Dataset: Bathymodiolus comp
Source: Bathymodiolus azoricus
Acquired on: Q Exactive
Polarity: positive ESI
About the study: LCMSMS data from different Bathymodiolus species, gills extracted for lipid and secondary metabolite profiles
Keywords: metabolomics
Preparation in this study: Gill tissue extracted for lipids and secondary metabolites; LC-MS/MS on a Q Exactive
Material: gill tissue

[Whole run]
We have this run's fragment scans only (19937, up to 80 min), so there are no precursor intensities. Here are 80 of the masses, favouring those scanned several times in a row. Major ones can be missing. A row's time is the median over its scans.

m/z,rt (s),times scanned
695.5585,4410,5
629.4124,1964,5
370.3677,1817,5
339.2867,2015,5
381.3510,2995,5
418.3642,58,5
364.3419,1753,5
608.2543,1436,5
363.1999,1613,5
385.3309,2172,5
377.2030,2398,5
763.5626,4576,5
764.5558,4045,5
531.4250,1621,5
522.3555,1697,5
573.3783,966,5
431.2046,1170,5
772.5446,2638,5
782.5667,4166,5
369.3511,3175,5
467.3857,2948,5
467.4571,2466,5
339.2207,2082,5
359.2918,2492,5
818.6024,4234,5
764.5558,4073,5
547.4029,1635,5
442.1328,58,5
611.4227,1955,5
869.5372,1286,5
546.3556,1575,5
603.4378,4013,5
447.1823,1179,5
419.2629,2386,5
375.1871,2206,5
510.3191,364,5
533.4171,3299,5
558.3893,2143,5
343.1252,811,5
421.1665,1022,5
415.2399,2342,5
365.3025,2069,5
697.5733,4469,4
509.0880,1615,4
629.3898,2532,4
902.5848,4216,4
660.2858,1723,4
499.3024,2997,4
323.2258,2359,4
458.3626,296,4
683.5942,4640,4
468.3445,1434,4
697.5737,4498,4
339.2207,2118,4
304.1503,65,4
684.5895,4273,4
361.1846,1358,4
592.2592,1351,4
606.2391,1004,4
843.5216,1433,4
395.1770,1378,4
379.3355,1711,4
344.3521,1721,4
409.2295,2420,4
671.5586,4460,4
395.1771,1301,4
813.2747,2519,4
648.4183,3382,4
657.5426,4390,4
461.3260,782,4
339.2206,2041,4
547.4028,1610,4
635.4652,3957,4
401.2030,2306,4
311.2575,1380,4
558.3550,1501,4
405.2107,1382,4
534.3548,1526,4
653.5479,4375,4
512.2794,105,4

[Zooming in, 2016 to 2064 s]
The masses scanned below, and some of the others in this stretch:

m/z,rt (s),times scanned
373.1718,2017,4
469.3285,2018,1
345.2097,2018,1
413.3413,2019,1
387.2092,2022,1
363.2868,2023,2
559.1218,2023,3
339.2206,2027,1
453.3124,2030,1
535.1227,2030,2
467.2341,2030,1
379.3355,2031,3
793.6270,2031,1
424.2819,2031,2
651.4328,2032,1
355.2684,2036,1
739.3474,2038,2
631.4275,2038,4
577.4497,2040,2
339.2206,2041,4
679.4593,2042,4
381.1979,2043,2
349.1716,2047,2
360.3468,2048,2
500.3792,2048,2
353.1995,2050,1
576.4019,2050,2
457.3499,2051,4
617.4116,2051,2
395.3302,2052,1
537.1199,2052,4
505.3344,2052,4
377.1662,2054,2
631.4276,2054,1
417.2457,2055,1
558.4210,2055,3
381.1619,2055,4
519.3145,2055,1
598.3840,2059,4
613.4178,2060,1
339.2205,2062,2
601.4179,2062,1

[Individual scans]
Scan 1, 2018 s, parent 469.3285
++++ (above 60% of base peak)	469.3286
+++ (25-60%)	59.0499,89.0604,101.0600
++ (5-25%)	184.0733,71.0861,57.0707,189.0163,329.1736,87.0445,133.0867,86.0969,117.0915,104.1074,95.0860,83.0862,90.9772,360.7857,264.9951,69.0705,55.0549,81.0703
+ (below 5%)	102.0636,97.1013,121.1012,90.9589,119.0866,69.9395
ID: Fragments with one fitting formula: 133.0867 C6H13O3+, 121.1012 C9H13+, 117.0915 C6H13O2+, 104.1074 C5H14NO+, 101.0600 C5H9O2+, 97.1013 C7H13+, 95.0860 C7H11+, 89.0604 C4H9O2+, 87.0445 C4H7O2+, 86.0969 C5H12N+, 83.0862 C6H11+, 81.0703 C6H9+, 71.0861 C5H11+, 69.0705 C5H9+, 59.0499 C3H7O+, 55.0549 C4H7+. No confident formula. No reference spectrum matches.

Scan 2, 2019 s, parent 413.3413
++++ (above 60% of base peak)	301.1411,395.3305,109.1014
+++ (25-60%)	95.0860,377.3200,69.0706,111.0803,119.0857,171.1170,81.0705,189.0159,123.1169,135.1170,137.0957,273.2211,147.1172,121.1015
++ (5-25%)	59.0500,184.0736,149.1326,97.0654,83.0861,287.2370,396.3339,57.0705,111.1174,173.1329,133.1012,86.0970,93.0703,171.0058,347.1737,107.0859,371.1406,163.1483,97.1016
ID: Fragments with one fitting formula: 173.1329 C13H17+, 171.1170 C13H15+, 163.1483 C12H19+, 149.1326 C11H17+, 147.1172 C11H15+, 135.1170 C10H15+, 133.1012 C10H13+, 123.1169 C9H15+, 121.1015 C9H13+, 119.0857 C9H11+, 111.1174 C8H15+, 109.1014 C8H13+, 107.0859 C8H11+, 97.1016 C7H13+, 97.0654 C6H9O+, 95.0860 C7H11+, 93.0703 C7H9+, 86.0970 C5H12N+, 83.0861 C6H11+, 81.0705 C6H9+, 69.0706 C5H9+, 57.0705 C4H9+. No confident formula. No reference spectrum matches.

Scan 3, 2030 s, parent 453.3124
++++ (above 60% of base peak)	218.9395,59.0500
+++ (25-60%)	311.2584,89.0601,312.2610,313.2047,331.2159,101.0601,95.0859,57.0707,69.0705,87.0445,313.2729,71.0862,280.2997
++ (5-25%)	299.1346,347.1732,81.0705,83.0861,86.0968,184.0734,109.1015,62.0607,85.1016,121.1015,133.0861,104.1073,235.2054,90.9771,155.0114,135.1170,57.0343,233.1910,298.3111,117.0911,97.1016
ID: Fragments with one fitting formula: 135.1170 C10H15+, 133.0861 C6H13O3+, 121.1015 C9H13+, 117.0911 C6H13O2+, 109.1015 C8H13+, 104.1073 C5H14NO+, 101.0601 C5H9O2+, 97.1016 C7H13+, 95.0859 C7H11+, 89.0601 C4H9O2+, 87.0445 C4H7O2+, 86.0968 C5H12N+, 85.1016 C6H13+, 83.0861 C6H11+, 81.0705 C6H9+, 71.0862 C5H11+, 69.0705 C5H9+, 62.0607 C2H8NO+, 57.0707 C4H9+, 57.0343 C3H5O+. No confident formula. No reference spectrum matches.

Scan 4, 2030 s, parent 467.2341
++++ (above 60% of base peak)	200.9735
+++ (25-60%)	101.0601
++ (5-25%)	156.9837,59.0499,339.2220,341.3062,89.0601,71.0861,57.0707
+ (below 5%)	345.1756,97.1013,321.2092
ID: Fragments with one fitting formula: 101.0601 C5H9O2+, 89.0601 C4H9O2+, 71.0861 C5H11+, 59.0499 C3H7O+. No confident formula. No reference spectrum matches.

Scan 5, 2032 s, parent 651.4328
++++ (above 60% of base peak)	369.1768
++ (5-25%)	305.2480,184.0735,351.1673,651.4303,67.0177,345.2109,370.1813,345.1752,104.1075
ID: Fragments with one fitting formula: 104.1075 C5H14NO+, 67.0177 C4H3O+. Candidate ion formulas, none certain: C34H59N4O8+ 0.13. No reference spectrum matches.

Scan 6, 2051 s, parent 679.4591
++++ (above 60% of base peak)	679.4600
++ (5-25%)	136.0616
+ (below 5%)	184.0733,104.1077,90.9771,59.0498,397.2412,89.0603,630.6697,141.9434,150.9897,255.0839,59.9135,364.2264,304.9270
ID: The ion is C33H68NaO12+. This ion alone may not settle the call.

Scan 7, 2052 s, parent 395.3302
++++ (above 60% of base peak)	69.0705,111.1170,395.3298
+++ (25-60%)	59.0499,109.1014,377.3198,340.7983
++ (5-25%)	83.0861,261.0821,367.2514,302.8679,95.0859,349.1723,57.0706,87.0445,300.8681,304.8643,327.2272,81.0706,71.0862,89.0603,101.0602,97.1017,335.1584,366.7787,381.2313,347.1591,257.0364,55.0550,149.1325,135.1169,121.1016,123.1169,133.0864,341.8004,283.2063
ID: Ion formula probably C28H43O+. Confidence 0.81.
Peaks: 395.3298: C28H43O+ precursor | 283.2063: C20H27O+ loss of C8H16 | 149.1325: C11H17+ | 135.1169: C10H15+ | 123.1169: C9H15+ | 121.1016: C9H13+ | 111.1170: C8H15+ | 109.1014: C8H13+ | 97.1017: C7H13+ | 95.0859: C7H11+ | 83.0861: C6H11+ | 81.0706: C6H9+ | 71.0862: C5H11+ | 69.0705: C5H9+ | 59.0499: C3H7O+ | 57.0706: C4H9+ | 55.0550: C4H7+

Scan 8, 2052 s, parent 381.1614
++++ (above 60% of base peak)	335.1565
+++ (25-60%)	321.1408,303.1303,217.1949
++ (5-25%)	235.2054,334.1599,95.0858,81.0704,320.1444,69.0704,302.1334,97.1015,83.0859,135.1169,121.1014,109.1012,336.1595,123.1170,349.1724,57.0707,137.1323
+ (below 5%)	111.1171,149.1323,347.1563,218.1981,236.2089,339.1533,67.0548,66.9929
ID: Losses from the precursor: CH2O2 to 335.1565, C2H4O2 to 321.1408. Fragments with one fitting formula: 137.1323 C10H17+, 135.1169 C10H15+, 123.1170 C9H15+, 121.1014 C9H13+, 109.1012 C8H13+, 97.1015 C7H13+, 95.0858 C7H11+, 83.0859 C6H11+, 81.0704 C6H9+, 69.0704 C5H9+. Candidate ion formulas, none certain: C13H25N4O9+ 0.25; C22H22FN2O3+ 0.24. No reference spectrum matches.

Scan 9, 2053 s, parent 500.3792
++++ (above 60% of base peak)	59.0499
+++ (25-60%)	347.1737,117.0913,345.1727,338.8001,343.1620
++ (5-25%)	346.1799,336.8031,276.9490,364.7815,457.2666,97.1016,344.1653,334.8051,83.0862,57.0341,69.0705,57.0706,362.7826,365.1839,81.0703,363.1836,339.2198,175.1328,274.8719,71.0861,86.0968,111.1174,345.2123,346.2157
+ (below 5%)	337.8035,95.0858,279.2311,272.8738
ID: [M+NH4]+ of C24H50O9, probably PPG (8), CC(O)COC(C)COC(C)COC(C)COC(C)COC(C)COC(C)COC(C)CO. Some main peaks are unassigned, so the spectrum may be mixed.

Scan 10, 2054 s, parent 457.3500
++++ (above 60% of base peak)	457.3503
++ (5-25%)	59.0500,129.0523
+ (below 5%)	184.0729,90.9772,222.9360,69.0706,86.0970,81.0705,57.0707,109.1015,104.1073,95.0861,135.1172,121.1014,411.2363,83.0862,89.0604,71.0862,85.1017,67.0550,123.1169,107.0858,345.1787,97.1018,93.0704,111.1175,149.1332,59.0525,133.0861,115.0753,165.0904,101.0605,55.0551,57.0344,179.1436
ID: Fragments with one fitting formula: 149.1332 C11H17+, 135.1172 C10H15+, 133.0861 C6H13O3+, 123.1169 C9H15+, 121.1014 C9H13+, 115.0753 C6H11O2+, 111.1175 C8H15+, 109.1015 C8H13+, 107.0858 C8H11+, 104.1073 C5H14NO+, 101.0605 C5H9O2+, 97.1018 C7H13+, 95.0861 C7H11+, 93.0704 C7H9+, 89.0604 C4H9O2+, 86.0970 C5H12N+, 85.1017 C6H13+, 83.0862 C6H11+, 81.0705 C6H9+, 71.0862 C5H11+, 69.0706 C5H9+, 67.0550 C5H7+, 57.0707 C4H9+. No confident formula. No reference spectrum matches.

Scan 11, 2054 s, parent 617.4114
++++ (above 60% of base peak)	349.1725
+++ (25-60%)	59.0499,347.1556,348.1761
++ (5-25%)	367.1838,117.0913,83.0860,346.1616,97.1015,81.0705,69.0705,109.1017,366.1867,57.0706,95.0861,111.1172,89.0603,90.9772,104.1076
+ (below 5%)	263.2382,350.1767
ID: Fragments with one fitting formula: 117.0913 C6H13O2+, 111.1172 C8H15+, 109.1017 C8H13+, 104.1076 C5H14NO+, 97.1015 C7H13+, 95.0861 C7H11+, 89.0603 C4H9O2+, 83.0860 C6H11+, 81.0705 C6H9+, 69.0705 C5H9+, 57.0706 C4H9+. No confident formula. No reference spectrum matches.

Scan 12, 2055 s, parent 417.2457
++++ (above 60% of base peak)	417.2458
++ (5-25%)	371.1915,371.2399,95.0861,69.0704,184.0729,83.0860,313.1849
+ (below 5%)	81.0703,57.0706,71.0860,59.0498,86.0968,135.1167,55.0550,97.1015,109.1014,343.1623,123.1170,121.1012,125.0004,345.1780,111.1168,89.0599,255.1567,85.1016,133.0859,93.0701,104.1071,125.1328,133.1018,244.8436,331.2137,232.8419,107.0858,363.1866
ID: Fragments with one fitting formula: 135.1167 C10H15+, 133.1018 C10H13+, 125.1328 C9H17+, 123.1170 C9H15+, 121.1012 C9H13+, 111.1168 C8H15+, 109.1014 C8H13+, 107.0858 C8H11+, 104.1071 C5H14NO+, 97.1015 C7H13+, 95.0861 C7H11+, 93.0701 C7H9+, 89.0599 C4H9O2+, 86.0968 C5H12N+, 85.1016 C6H13+, 83.0860 C6H11+, 81.0703 C6H9+, 71.0860 C5H11+, 69.0704 C5H9+, 59.0498 C3H7O+, 57.0706 C4H9+, 55.0550 C4H7+. No confident formula. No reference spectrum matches.

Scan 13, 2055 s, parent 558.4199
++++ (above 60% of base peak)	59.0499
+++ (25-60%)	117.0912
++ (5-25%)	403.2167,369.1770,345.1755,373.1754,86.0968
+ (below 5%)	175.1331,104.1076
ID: [M+NH4]+ of C27H56O10; best candidate, uncertain: PPG (9), CC(O)COC(C)COC(C)COC(C)COC(C)COC(C)COC(C)COC(C)COC(C)CO. Confidence 0.54. Likely class: Organooxygen compounds.
Peaks: 345.1755: C13H29O10+ | 175.1331: C9H19O3+ | 117.0912: C6H13O2+ | 59.0499: C3H7O+
Possible structures for C27H56O10 [M+NH4]+ (probability): PPG (9), CC(O)COC(C)COC(C)COC(C)COC(C)COC(C)COC(C)COC(C)COC(C)CO (54%) | none of these (46%)

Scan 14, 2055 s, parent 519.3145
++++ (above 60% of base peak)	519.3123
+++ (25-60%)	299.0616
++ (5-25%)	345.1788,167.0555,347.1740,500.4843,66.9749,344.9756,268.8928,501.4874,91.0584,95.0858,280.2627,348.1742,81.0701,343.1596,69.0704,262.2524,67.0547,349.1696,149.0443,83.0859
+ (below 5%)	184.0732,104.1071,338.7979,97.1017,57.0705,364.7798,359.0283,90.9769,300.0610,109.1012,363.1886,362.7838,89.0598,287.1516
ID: Likely siloxane background ion. This scan alone may not settle the call. Confidence 0.93.

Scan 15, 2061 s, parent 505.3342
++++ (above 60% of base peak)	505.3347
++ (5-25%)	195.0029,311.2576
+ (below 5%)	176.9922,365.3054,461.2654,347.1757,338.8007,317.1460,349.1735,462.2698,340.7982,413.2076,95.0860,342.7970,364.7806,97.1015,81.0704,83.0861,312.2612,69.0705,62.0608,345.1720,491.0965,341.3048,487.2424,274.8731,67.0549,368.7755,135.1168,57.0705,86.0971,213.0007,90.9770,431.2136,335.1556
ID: The ion is C24H50NaO9+. This ion alone may not settle the call.

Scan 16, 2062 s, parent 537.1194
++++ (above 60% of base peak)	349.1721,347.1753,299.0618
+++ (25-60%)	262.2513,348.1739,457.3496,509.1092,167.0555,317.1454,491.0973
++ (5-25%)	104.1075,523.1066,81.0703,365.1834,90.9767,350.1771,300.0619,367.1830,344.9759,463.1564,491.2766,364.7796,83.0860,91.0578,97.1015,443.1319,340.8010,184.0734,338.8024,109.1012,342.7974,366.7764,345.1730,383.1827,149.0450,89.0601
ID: Fragments with one fitting formula: 149.0450 C5H9O5+, 109.1012 C8H13+, 104.1075 C5H14NO+, 97.1015 C7H13+, 89.0601 C4H9O2+, 83.0860 C6H11+, 81.0703 C6H9+. No confident formula. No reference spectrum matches.

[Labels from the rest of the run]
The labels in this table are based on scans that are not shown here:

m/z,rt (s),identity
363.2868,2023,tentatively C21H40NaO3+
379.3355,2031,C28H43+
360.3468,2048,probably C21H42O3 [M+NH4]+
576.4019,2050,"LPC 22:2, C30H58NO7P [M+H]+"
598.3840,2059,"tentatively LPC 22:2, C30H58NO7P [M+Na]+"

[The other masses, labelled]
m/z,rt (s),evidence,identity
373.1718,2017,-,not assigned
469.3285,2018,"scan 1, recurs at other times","not assigned (perhaps background, or a peak's tail)"
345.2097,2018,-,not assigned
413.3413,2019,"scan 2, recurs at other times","not assigned (perhaps background, or a peak's tail)"
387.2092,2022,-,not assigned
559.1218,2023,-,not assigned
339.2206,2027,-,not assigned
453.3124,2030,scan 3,not assigned
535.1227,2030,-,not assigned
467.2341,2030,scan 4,not assigned
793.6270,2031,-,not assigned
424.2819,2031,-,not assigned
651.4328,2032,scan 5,not assigned
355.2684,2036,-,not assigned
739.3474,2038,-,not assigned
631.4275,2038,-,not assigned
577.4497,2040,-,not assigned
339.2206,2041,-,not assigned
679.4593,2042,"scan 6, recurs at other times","probably C33H68NaO12+ (perhaps background, or a peak's tail)"
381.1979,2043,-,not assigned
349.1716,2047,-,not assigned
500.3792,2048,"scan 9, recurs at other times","likely PPG (8), C24H50O9 [M+NH4]+ (the spectrum may be mixed), usually a lab contaminant (perhaps background, or a peak's tail)"
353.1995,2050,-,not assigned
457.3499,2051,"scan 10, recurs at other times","not assigned (perhaps background, or a peak's tail)"
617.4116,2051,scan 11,not assigned
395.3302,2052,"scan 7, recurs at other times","tentatively C28H43O+ (perhaps background, or a peak's tail)"
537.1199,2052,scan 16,not assigned
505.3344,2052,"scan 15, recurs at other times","probably C24H50NaO9+ (perhaps background, or a peak's tail)"
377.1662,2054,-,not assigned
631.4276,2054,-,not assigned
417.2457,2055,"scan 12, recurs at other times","not assigned (perhaps background, or a peak's tail)"
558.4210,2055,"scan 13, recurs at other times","tentatively PPG (9), C27H56O10 [M+NH4]+, usually a lab contaminant (perhaps background, or a peak's tail)"
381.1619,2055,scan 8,not assigned
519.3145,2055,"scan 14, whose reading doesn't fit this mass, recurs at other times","not assigned (perhaps background, or a peak's tail)"
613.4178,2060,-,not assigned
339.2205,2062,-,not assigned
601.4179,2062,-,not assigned